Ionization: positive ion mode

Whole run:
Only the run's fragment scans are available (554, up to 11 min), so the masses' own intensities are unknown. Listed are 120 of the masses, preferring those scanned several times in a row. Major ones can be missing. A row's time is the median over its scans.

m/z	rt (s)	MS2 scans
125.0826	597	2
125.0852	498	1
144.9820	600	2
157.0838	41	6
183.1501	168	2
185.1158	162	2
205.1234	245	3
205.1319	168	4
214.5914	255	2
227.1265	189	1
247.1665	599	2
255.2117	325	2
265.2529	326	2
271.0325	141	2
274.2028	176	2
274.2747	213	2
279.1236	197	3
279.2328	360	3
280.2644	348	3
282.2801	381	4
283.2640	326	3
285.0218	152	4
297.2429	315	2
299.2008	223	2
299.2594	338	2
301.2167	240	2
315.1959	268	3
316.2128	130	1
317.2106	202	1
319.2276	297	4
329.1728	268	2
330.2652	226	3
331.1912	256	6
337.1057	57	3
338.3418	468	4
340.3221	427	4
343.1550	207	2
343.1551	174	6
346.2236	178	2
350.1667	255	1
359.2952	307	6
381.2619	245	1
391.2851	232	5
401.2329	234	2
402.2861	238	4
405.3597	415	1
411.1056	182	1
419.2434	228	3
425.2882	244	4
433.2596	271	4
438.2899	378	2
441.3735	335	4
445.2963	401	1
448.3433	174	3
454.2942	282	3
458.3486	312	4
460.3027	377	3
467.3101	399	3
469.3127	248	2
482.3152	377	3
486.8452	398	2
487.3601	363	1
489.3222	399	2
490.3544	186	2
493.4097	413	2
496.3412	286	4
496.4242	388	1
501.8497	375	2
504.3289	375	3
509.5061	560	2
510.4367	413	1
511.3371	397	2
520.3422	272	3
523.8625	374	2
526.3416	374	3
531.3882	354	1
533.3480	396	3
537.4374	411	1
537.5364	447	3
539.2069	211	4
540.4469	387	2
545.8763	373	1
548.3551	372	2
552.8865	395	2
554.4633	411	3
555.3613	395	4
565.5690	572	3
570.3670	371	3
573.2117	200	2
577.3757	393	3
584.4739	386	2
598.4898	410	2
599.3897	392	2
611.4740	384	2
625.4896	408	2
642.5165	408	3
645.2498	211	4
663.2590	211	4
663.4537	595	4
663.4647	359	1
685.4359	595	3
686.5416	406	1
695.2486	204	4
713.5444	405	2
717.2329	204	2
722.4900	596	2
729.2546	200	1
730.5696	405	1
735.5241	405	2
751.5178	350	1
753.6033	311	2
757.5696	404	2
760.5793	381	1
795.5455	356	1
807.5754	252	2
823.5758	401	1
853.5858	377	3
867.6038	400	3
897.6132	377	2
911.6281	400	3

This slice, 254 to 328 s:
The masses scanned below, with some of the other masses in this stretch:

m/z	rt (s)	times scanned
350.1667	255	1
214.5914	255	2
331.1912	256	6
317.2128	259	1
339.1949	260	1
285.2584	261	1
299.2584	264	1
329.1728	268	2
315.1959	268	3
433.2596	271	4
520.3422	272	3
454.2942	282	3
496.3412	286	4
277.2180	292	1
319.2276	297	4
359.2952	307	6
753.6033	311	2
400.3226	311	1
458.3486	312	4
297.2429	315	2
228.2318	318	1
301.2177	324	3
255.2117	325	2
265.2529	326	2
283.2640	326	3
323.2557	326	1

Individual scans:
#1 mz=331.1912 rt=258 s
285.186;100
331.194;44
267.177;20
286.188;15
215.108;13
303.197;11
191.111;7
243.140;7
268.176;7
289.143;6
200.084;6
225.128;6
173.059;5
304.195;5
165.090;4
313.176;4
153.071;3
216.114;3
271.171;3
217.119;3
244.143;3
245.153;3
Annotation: Formula C20H26O4, ion [M+H]+. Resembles carnosol (C1(=O)OC2CC3C(C)(C)CCCC13c1c2cc(C(C)C)c(O)c1O) but not peak for peak; possibly an isomer.
Assigned peaks:
  m/z 331.194 precursor
  m/z 303.197 C19H27O3+ loss of CO
  m/z 289.143 C17H21O4+ loss of C3H6
  m/z 285.186 C19H25O2+ loss of CH2O2
  m/z 271.171 C18H23O2+ loss of C2H4O2
  m/z 245.153 C16H21O2+ loss of C4H6O2
  m/z 225.128 C16H17O+
  m/z 215.108 C14H15O2+
  m/z 173.059 C11H9O2+

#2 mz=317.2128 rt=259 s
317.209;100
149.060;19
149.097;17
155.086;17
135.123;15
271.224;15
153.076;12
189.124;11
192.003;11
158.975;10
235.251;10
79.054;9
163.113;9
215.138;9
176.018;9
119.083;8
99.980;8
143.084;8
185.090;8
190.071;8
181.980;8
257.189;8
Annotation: Tentative composition C20H29O3+.

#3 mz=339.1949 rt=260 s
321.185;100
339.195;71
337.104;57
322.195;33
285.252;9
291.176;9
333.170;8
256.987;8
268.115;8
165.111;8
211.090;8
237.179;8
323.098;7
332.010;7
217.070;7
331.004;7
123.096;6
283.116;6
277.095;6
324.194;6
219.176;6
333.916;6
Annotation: Tentative composition C22H27O3+.
Assigned peaks:
  m/z 339.195 precursor
  m/z 321.185 C22H25O2+ loss of H2O
  m/z 291.176 C21H23O+ loss of CH4O2

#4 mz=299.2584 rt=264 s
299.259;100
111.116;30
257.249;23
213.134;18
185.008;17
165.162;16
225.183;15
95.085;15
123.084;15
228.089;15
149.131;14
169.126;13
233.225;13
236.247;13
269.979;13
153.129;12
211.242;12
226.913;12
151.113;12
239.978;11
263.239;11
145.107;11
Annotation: The ion is C18H35O3+.

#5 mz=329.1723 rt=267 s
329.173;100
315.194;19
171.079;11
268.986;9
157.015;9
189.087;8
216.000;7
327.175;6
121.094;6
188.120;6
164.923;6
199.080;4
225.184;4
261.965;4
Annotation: Tentative composition C18H26NaO4+. This scan alone may not settle the call.

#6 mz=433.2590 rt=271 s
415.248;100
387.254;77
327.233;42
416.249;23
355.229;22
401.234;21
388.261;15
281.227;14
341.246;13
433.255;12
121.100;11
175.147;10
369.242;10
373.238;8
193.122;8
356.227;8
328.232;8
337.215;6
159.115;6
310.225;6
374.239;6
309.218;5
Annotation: The ion is C25H37O6+.
Assigned peaks:
  m/z 433.255 precursor
  m/z 415.248 C25H35O5+ loss of H2O
  m/z 401.234 C24H33O5+ loss of CH4O
  m/z 388.261 C24H36O4+•
  m/z 387.254 C24H35O4+ loss of CH2O2
  m/z 373.238 C23H33O4+ loss of C2H4O2
  m/z 369.242 C24H33O3+ loss of CH2O2 + H2O
  m/z 355.229 C23H31O3+ loss of C2H6O3
  m/z 341.246 C23H33O2+ loss of C2H4O4
  m/z 337.215 C23H29O2+
  m/z 327.233 C22H31O2+
  m/z 281.227 C21H29+
  m/z 193.122 C12H17O2+
  m/z 175.147 C13H19+
  m/z 121.100 C9H13+

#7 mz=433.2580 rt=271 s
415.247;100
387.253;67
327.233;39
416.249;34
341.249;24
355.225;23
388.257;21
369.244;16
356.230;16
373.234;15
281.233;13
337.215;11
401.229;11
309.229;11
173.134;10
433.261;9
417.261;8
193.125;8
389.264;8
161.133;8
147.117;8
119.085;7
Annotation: C25H37O6+; most likely C25H36O6 as [M+H]+. No structure assigned.
Assigned peaks:
  m/z 433.261 precursor
  m/z 415.247 C25H35O5+ loss of H2O
  m/z 387.253 C24H35O4+ loss of CH2O2
  m/z 369.244 C24H33O3+ loss of CH2O2 + H2O
  m/z 355.225 C23H31O3+ loss of C2H6O3
  m/z 341.249 C23H33O2+ loss of C2H4O4
  m/z 337.215 C23H29O2+
  m/z 327.233 C22H31O2+
  m/z 173.134 C13H17+
  m/z 161.133 C12H17+
  m/z 147.117 C11H15+
  m/z 119.085 C9H11+

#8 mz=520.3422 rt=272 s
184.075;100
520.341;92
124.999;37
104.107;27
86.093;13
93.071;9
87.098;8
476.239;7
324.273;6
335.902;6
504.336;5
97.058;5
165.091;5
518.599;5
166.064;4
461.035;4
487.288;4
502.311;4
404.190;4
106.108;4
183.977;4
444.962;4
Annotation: [M+H]+ of LPC 18:2, C26H50NO7P (rule-based lipid annotation).
Assigned peaks:
  m/z 520.341 precursor
  m/z 184.075 C12H10NO+
  m/z 166.064 C5H13NO3P+
  m/z 165.091 C10H13O2+
  m/z 124.999 C2H6O4P+
  m/z 104.107 C5H14NO+

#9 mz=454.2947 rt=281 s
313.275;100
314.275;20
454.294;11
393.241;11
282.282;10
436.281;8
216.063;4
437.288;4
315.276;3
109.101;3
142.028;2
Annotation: lysophosphatidylethanolamine; LPE 16:0; C21H44NO7P; [M+H]+. Branching and the place of the chain on the backbone are not determined.
Assigned peaks:
  m/z 454.294 precursor
  m/z 436.281 C21H43NO6P+ loss of H2O
  m/z 393.241 C19H38O6P+ loss of C2H7NO
  m/z 313.275 C19H37O3+
  m/z 216.063 C5H15NO6P+

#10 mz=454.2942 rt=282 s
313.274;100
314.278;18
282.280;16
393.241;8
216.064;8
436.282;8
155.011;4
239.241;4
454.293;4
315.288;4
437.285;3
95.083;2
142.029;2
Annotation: lysophosphatidylethanolamine; LPE 16:0; C21H44NO7P; [M+H]+.
Assigned peaks:
  m/z 454.293 precursor
  m/z 436.282 C21H43NO6P+ loss of H2O
  m/z 393.241 C19H38O6P+ loss of C2H7NO
  m/z 313.274 C19H37O3+
  m/z 282.280 C18H36NO+
  m/z 216.064 C5H15NO6P+
  m/z 155.011 C3H8O5P+

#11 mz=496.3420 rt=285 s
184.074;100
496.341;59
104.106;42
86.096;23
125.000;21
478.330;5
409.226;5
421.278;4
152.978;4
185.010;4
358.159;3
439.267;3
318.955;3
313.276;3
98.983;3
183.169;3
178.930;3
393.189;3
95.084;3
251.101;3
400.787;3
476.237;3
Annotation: [M+H]+ of LPC 16:0, C24H50NO7P (rule-based lipid annotation). Branching and the place of the chain on the backbone are not determined.
Assigned peaks:
  m/z 496.341 precursor
  m/z 478.330 C24H49NO6P+ loss of H2O
  m/z 184.074 C5H15NO4P+
  m/z 125.000 C2H6O4P+
  m/z 86.096 C5H12N+

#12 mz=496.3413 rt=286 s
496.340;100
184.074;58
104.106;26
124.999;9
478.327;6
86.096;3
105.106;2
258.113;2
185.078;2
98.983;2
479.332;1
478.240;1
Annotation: Fragments are those of a lysophosphatidylcholine. Mass fits LPC 16:0, C24H50NO7P, as [M+H]+. The spectrum gives chain length, not branching or attachment site.
Assigned peaks:
  m/z 496.340 precursor
  m/z 478.327 C24H49NO6P+ loss of H2O
  m/z 184.074 C5H15NO4P+
  m/z 124.999 C2H6O4P+
  m/z 104.106 C5H14NO+
  m/z 86.096 C5H12N+

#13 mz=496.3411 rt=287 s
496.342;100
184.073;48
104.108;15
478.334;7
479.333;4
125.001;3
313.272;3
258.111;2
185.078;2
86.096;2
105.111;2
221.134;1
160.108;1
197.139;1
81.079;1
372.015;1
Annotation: Fragments are those of a lysophosphatidylcholine. Mass fits LPC 16:0, C24H50NO7P, as [M+H]+.
Assigned peaks:
  m/z 496.342 precursor
  m/z 313.272 C19H37O3+
  m/z 184.073 C5H15NO4P+
  m/z 104.108 C5H14NO+
  m/z 86.096 C5H12N+

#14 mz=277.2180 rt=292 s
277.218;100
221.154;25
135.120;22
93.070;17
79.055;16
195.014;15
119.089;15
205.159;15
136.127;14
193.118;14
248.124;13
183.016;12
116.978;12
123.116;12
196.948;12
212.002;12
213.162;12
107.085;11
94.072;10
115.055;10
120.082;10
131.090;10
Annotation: Losses from the precursor: C4H8 to 221.154. Small ions: 93.070 C7H9+, 79.055 C6H7+.

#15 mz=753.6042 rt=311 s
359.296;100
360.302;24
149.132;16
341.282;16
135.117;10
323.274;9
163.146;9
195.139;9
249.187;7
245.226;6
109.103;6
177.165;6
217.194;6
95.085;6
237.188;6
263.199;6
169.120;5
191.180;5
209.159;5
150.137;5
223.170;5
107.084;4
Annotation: The ion is C48H81O6+.
Assigned peaks:
  m/z 359.296 C24H39O2+
  m/z 341.282 C24H37O+
  m/z 323.274 C24H35+
  m/z 263.199 C17H27O2+
  m/z 249.187 C16H25O2+
  m/z 245.226 C18H29+
  m/z 223.170 C14H23O2+
  m/z 217.194 C16H25+
  m/z 191.180 C14H23+
  m/z 149.132 C11H17+
  m/z 135.117 C10H15+
  m/z 95.085 C7H11+

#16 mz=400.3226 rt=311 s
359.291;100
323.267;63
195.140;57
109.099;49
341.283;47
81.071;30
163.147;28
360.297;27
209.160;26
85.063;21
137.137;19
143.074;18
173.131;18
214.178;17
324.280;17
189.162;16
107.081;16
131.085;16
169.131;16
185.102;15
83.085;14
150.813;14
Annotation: Tentative composition C26H42NO2+. This scan alone may not settle the call. Much of the strong signal is not assigned to this ion.

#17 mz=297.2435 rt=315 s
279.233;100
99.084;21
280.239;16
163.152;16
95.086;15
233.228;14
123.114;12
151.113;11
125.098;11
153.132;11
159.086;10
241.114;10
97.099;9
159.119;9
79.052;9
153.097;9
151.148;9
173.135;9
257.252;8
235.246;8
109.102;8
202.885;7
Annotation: The ion is C18H33O3+.
Assigned peaks:
  m/z 279.233 C18H31O2+ loss of H2O
  m/z 233.228 C17H29+ loss of CH2O2 + H2O
  m/z 151.148 C11H19+
  m/z 151.113 C10H15O+
  m/z 109.102 C8H13+
  m/z 95.086 C7H11+

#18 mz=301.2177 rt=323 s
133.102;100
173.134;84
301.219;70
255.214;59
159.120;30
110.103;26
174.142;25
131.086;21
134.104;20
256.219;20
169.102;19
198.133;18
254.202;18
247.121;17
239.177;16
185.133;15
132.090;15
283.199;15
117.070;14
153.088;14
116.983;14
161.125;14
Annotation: Small ions: 169.102 C13H13+, 131.086 C10H11+, 117.070 C9H9+.

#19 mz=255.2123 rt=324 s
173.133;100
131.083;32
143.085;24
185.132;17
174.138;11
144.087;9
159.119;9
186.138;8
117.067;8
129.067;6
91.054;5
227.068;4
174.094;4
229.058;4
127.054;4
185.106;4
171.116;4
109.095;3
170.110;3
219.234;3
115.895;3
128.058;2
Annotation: The ion is C19H27+. Possibly formed in the source.
Assigned peaks:
  m/z 185.132 C14H17+ loss of C5H10
  m/z 173.133 C13H17+ loss of C6H10
  m/z 143.085 C11H11+
  m/z 91.054 C7H7+

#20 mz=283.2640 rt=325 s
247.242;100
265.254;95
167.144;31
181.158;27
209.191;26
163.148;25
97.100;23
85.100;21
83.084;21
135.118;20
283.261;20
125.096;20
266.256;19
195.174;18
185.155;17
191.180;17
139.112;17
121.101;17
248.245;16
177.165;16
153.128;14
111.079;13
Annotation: The ion is C18H35O2+.
Assigned peaks:
  m/z 283.261 precursor
  m/z 265.254 C18H33O+ loss of H2O
  m/z 247.242 C18H31+ loss of 2 H2O
  m/z 209.191 C14H25O+ loss of C4H10O
  m/z 195.174 C13H23O+ loss of C5H12O
  m/z 181.158 C12H21O+
  m/z 167.144 C11H19O+
  m/z 153.128 C10H17O+
  m/z 139.112 C9H15O+
  m/z 135.118 C10H15+
  m/z 125.096 C8H13O+
  m/z 121.101 C9H13+
  m/z 111.079 C7H11O+
  m/z 85.100 C6H13+

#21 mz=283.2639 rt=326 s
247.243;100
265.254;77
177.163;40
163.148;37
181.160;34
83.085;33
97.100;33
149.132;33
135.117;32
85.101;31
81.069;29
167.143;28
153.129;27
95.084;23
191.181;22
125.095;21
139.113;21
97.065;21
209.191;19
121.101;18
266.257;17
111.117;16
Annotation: The ion is C18H35O2+.
Assigned peaks:
  m/z 265.254 C18H33O+ loss of H2O
  m/z 247.243 C18H31+ loss of 2 H2O
  m/z 209.191 C14H25O+ loss of C4H10O
  m/z 167.143 C11H19O+
  m/z 149.132 C11H17+
  m/z 135.117 C10H15+
  m/z 121.101 C9H13+
  m/z 111.117 C8H15+
  m/z 97.065 C6H9O+
  m/z 95.084 C7H11+
  m/z 85.101 C6H13+
  m/z 83.085 C6H11+
  m/z 81.069 C6H9+

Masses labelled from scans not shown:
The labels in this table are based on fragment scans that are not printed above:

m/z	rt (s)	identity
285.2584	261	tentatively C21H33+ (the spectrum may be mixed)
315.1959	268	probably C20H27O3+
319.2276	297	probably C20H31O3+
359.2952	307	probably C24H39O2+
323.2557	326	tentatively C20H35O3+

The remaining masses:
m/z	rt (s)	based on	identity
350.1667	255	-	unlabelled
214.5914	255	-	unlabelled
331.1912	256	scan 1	tentatively carnosol or an isomer, C20H26O4 [M+H]+
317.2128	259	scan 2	tentatively C20H29O3+
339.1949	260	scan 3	tentatively C22H27O3+
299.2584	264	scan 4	probably C18H35O3+
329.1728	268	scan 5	tentatively C18H26NaO4+
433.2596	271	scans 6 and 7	probably C25H36O6 [M+H]+
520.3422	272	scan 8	LPC 18:2, C26H50NO7P [M+H]+
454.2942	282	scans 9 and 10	LPE 16:0, C21H44NO7P [M+H]+
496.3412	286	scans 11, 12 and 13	LPC 16:0, C24H50NO7P [M+H]+
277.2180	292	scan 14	unlabelled
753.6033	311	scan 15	C48H81O6+
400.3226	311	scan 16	tentatively C26H42NO2+ (the spectrum may be mixed)
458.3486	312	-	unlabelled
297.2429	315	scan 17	C18H33O3+
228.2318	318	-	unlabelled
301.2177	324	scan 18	unlabelled
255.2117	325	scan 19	probably C19H27+
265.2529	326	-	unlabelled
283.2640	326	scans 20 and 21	C18H35O2+